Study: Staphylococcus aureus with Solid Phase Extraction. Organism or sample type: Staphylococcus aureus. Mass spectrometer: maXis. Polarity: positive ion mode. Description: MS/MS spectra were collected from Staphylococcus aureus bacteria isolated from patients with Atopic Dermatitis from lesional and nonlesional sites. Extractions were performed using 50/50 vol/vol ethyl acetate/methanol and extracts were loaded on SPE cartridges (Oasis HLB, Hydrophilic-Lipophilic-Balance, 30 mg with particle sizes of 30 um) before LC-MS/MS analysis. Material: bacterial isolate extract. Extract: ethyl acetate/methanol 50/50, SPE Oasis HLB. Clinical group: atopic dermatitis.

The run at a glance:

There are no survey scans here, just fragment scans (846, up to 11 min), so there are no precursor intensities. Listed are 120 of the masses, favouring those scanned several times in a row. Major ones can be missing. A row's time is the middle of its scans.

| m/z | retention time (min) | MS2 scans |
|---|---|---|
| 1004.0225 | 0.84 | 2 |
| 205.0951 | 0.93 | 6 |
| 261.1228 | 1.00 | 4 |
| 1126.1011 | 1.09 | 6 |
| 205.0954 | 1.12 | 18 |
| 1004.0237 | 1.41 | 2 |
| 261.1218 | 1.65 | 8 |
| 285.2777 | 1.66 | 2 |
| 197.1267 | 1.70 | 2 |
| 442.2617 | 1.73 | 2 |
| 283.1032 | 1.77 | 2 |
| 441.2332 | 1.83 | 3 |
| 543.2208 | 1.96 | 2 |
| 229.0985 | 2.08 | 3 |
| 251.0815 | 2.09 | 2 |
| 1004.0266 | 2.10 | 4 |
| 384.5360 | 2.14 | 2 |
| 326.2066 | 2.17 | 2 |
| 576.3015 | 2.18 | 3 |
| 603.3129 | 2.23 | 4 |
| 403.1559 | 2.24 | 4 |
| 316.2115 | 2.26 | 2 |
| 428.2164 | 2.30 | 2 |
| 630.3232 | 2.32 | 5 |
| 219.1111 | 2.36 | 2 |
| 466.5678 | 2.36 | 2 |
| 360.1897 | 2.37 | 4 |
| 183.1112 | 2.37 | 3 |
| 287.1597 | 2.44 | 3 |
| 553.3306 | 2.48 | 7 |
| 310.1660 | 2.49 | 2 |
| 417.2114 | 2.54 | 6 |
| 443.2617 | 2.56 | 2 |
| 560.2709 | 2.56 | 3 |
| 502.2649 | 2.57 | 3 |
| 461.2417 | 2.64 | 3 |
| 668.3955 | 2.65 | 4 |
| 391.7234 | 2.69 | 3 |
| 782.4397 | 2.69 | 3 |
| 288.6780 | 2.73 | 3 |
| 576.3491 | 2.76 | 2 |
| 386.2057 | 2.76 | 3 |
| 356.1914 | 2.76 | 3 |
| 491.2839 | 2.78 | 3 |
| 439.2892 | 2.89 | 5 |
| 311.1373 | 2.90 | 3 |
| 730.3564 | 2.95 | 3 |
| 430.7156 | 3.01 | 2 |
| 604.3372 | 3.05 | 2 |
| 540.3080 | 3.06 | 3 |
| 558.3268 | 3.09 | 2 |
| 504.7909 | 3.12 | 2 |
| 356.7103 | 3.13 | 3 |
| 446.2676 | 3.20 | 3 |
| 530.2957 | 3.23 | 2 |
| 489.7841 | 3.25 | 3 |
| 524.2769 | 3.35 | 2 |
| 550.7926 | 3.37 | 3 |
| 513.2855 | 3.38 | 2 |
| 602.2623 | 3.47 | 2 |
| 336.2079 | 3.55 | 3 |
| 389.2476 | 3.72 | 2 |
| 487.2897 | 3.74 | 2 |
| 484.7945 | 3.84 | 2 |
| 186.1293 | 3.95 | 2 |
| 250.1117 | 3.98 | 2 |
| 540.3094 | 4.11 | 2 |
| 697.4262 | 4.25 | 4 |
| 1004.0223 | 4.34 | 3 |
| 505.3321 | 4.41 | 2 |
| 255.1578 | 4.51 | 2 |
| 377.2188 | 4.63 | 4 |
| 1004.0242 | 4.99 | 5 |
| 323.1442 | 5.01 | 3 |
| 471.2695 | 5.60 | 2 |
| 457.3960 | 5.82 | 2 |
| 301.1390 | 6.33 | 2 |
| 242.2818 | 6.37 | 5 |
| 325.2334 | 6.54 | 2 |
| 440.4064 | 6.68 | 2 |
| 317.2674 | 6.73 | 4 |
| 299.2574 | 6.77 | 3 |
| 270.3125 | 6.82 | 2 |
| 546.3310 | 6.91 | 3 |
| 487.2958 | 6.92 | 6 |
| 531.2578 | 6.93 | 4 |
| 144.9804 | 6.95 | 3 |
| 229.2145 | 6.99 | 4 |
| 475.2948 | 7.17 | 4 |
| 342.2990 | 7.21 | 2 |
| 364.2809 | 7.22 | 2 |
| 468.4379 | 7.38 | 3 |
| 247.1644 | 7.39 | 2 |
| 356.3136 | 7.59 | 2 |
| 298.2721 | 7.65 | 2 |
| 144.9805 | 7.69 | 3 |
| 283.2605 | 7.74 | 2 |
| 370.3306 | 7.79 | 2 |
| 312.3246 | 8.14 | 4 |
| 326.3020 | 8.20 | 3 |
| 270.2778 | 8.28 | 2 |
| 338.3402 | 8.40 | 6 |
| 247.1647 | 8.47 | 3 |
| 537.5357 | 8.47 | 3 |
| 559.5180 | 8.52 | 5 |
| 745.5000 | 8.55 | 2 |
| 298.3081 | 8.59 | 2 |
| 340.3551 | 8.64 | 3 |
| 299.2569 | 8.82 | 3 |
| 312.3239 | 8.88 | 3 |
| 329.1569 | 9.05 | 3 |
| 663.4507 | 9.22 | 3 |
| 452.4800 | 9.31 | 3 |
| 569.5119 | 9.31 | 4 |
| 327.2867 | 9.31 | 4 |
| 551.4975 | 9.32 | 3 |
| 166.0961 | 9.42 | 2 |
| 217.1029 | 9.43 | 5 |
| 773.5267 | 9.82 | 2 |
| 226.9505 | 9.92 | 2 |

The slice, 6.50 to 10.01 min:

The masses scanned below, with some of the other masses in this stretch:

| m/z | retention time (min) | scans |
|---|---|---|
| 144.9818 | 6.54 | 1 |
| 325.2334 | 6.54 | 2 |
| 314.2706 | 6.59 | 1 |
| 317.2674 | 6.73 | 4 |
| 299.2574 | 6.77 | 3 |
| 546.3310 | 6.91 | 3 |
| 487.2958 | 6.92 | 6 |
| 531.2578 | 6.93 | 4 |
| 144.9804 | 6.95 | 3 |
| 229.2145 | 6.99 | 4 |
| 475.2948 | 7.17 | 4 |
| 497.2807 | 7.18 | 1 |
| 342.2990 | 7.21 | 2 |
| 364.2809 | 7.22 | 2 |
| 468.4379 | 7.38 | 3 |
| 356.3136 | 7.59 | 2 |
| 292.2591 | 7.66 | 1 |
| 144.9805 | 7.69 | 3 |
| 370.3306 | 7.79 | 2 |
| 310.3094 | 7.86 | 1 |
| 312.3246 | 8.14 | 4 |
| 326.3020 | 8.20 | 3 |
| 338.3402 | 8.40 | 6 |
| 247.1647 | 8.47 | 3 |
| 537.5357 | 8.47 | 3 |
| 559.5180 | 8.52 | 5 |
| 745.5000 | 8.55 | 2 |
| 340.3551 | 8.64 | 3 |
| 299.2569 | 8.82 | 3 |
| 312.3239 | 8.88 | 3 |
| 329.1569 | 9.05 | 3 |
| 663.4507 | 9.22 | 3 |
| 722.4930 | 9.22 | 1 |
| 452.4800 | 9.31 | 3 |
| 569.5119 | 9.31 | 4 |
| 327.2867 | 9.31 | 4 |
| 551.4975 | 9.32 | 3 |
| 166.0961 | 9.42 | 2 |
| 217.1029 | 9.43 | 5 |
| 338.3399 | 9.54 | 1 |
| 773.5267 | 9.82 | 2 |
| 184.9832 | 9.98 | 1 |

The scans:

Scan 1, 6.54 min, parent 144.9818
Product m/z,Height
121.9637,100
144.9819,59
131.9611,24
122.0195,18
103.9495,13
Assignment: Tentative composition C5H2N2NaS+. This scan alone may not settle the call. Much of the strong signal is not assigned to this ion.

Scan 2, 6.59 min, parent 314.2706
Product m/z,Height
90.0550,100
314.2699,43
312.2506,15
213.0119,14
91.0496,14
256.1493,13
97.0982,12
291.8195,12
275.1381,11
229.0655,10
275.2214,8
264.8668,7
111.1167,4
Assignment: Tentative composition C18H36NO3+. Confidence 0.85.
Fragment ions: 90.0550 C3H8NO2+; 314.2699 C18H36NO3+ (precursor)

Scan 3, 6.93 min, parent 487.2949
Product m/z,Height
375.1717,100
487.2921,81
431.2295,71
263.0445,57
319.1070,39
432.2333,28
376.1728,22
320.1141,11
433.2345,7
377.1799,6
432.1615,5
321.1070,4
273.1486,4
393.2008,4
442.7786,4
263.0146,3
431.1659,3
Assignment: [M+H]+ of C29H43O4P; best candidate, uncertain: CC(C)(C)c1cc2c(c(C(C)(C)C)c1)OP(=O)(O)Oc1c(cc(C(C)(C)C)cc1C(C)(C)C)C2. Confidence 0.56.
Fragment ions: 263.0445 C13H12O4P+; 319.1070 C17H20O4P+ loss of C12H24; 375.1717 C21H28O4P+ loss of C8H16; 431.2295 C25H36O4P+ loss of C4H8; 487.2921 C29H44O4P+ (precursor)
Candidates for C29H43O4P [M+H]+, with the chance of each: CC(C)(C)c1cc2c(c(C(C)(C)C)c1)OP(=O)(O)Oc1c(cc(C(C)(C)C)cc1C(C)(C)C)C2 (56%); COP1(=O)Oc2c(cc(C(C)(C)C)cc2C(C)(C)C)-c2cc(C(C)(C)C)cc(C(C)(C)C)c2O1 (3%); CC(C)(C)c1cc(C(C)(C)C)c2cc1Cc1cc(c(C(C)(C)C)cc1C(C)(C)C)OP(=O)(O)O2 (3%); none of these (38%)

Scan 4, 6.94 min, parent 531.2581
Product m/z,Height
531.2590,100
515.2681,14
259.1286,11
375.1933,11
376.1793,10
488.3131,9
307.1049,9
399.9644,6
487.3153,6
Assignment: Comes out with scan 3, and together they fit one molecule, C29H43O4P, as [M+H]+ there and [M+2Na-H]+ here. Going by this scan only: Ion C33H34F3N2O+; neutral C33H33F3N2O, RDBE 17; structure open.

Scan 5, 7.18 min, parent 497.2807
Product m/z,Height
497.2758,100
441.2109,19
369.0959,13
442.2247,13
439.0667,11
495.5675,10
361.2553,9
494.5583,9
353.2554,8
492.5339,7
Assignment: Composition C28H43NaO4P+; not identified further. Another ion of the same compound would help confirm this.

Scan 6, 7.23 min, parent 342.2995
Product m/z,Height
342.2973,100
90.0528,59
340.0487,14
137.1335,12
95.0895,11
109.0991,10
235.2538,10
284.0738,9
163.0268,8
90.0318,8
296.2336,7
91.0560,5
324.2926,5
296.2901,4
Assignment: C20H40NO3+; most likely C20H39NO3 as [M+H]+. No structure assigned. Confidence 0.96. Likely class: Carboxylic acids and derivatives.
Fragment ions: 90.0318 C6H4N+; 90.0528 C3H8NO2+; 109.0991 C8H13+; 137.1335 C10H17+; 342.2973 C20H40NO3+ (precursor)
Candidates for C20H39NO3 [M+H]+, with the chance of each: Ala-C17:0, CCCCCCCCCCCCCCCCC(=O)NC(C)C(=O)O (in silico) (9%); none of these (91%)

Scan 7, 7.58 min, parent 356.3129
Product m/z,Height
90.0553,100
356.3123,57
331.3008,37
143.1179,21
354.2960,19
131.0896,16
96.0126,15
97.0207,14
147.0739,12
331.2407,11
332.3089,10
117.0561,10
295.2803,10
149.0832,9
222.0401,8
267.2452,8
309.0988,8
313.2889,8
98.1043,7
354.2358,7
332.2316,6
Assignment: Tentative composition C21H42NO3+. This scan alone may not settle the call.

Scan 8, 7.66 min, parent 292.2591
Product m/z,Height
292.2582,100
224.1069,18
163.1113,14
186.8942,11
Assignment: Tentative composition C17H35NNaO+. Another ion of the same compound would help confirm this.

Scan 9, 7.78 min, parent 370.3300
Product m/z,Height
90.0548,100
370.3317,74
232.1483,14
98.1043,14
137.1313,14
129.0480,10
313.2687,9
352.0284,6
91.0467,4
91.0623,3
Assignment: Composition C22H44NO3+; not identified further. Confidence 0.97.
Fragment ions: 90.0548 C3H8NO2+; 137.1313 C10H17+; 370.3317 C22H44NO3+ (precursor)

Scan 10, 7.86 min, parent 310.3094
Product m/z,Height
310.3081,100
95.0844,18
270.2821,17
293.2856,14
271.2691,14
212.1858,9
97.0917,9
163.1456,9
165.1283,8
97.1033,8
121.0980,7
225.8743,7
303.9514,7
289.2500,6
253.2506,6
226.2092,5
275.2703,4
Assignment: Tentative composition C20H40NO+.

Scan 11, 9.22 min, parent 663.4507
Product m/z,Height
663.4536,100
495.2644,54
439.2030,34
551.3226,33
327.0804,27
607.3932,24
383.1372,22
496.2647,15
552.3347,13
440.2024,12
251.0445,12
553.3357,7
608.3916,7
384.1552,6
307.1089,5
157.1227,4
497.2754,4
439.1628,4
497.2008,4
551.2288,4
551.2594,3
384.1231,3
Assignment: Level 3: C42H63O4P | [M+H]+ | Tris(2,4-di-tert-butylphenyl)phosphate or isomer | CC(C)(C)c1ccc(OP(=O)(Oc2ccc(C(C)(C)C)cc2C(C)(C)C)Oc2ccc(C(C)(C)C)cc2C(C)(C)C)c(C(C)(C)C)c1.
Fragment ions: 383.1372 C22H24O4P+; 439.2030 C26H32O4P+; 495.2644 C30H40O4P+ loss of C12H24; 497.2754 C30H42O4P+ loss of C12H22; 553.3357 C34H50O4P+ loss of C8H14; 607.3932 C38H56O4P+ loss of C4H8; 663.4536 C42H64O4P+ (precursor)

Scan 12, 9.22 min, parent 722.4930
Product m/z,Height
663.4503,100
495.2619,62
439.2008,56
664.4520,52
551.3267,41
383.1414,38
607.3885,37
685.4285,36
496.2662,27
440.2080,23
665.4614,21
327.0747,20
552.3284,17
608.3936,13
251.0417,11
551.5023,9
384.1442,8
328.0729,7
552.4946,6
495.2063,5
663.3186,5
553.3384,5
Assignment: Tentative composition C44H69NO5P+. Confidence 0.58.
Fragment ions: 327.0747 C18H16O4P+; 439.2008 C26H32O4P+; 495.2619 C30H40O4P+; 551.3267 C34H48O4P+ loss of C10H21NO; 553.3384 C34H50O4P+ loss of C10H19NO; 607.3885 C38H56O4P+ loss of C6H13NO; 663.4503 C42H64O4P+ loss of C2H5NO; 664.4520 C41H63NO4P+ loss of C3H6O; 665.4614 C42H66O4P+ loss of C2H3NO

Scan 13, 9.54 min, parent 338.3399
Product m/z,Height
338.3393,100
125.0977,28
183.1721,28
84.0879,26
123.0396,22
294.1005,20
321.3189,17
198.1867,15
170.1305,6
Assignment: Composition C22H44NO+; not identified further. This scan alone may not settle the call.

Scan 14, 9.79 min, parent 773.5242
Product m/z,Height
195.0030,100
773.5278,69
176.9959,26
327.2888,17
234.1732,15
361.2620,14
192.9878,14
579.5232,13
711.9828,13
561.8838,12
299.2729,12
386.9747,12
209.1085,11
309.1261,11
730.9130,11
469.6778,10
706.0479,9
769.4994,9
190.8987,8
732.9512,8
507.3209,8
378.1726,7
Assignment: Tentative composition C40H79NaO10P+. This scan alone may not settle the call. Confidence 0.70.
Fragment ions: 327.2888 C20H39O3+; 773.5278 C40H79NaO10P+ (precursor)

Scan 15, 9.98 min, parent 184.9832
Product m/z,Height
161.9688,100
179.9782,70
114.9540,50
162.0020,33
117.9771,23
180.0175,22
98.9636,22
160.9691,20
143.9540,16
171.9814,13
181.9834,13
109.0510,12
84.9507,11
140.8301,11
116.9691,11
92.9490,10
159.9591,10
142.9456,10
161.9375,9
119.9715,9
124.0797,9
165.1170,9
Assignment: Reads as inorganic or metal-containing ion. This scan alone may not settle the call. Confidence 0.76.

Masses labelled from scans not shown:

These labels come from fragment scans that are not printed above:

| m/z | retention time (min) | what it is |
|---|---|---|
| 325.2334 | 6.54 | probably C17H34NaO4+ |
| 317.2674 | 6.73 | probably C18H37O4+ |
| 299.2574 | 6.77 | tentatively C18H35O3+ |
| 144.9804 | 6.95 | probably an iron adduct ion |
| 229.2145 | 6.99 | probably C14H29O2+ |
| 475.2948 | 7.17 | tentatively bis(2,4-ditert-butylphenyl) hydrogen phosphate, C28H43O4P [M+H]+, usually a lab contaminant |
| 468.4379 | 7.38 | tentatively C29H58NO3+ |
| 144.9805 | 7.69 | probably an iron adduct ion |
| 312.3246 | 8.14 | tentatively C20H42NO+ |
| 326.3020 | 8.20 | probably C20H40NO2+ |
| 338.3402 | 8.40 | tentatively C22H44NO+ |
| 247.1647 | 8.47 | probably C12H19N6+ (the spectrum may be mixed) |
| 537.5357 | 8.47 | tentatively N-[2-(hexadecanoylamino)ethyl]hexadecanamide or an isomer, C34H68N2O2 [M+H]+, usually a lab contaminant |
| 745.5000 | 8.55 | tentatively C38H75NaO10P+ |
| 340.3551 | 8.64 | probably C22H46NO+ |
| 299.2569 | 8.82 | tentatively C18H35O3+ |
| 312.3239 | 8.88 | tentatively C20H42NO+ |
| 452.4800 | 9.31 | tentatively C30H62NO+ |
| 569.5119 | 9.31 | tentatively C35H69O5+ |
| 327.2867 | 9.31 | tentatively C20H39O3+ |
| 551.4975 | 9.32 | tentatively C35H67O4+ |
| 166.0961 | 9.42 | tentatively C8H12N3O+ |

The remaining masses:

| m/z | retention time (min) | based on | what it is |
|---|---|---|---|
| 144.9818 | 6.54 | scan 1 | tentatively C5H2N2NaS+ (the spectrum may be mixed) |
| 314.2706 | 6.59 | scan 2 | tentatively C18H36NO3+ |
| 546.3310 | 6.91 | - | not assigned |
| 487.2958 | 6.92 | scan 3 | tentatively CC(C)(C)c1cc2c(c(C(C)(C)C)c1)OP(=O)(O)Oc1c(cc(C(C)(C)C)cc1C(C)(C)C)C2, C29H43O4P [M+H]+, usually a lab contaminant |
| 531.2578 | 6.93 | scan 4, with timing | C33H34F3N2O+, though it may just be [M+2Na-H]+ of the molecule that gives 487.2958 (C29H43O4P), usually a lab contaminant |
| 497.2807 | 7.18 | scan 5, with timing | probably [M+Na]+ of the molecule that gives 475.2948 (C28H43O4P), usually a lab contaminant |
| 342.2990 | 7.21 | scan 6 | probably C20H39NO3 [M+H]+ |
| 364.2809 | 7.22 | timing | probably [M+Na]+ of the molecule that gives 342.2990 (C20H39NO3) |
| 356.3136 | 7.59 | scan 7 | tentatively C21H42NO3+ |
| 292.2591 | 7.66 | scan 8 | tentatively C17H35NNaO+ |
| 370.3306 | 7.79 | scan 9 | C22H44NO3+ |
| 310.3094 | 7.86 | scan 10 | tentatively C20H40NO+ |
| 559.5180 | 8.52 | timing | probably [M+Na]+ of the molecule that gives 537.5357 (tentatively N-[2-(hexadecanoylamino)ethyl]hexadecanamide or an isomer), usually a lab contaminant |
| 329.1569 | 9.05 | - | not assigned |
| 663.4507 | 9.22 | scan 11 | tentatively Tris(2,4-di-tert-butylphenyl)phosphate or an isomer, C42H63O4P [M+H]+, usually a lab contaminant |
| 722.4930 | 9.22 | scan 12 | tentatively C44H69NO5P+ |
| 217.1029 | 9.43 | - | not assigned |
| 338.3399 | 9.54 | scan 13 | probably C22H44NO+ |
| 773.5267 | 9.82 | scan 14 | tentatively C40H79NaO10P+ |
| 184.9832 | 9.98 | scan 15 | probably an inorganic or metal-containing ion |

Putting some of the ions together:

- At 7.17 min, 2 masses probably come from one molecule, tentatively bis(2,4-ditert-butylphenyl) hydrogen phosphate (C28H43O4P), usually a lab contaminant: 475.2948 [M+H]+ and 497.2807 [M+Na]+.
- At 7.21 min, 2 masses probably come from one molecule, C20H39NO3: 342.2990 [M+H]+ and 364.2809 [M+Na]+.
- At 8.47 min, 2 masses probably come from one molecule, tentatively N-[2-(hexadecanoylamino)ethyl]hexadecanamide or an isomer (C34H68N2O2), usually a lab contaminant: 537.5357 [M+H]+ and 559.5180 [M+Na]+.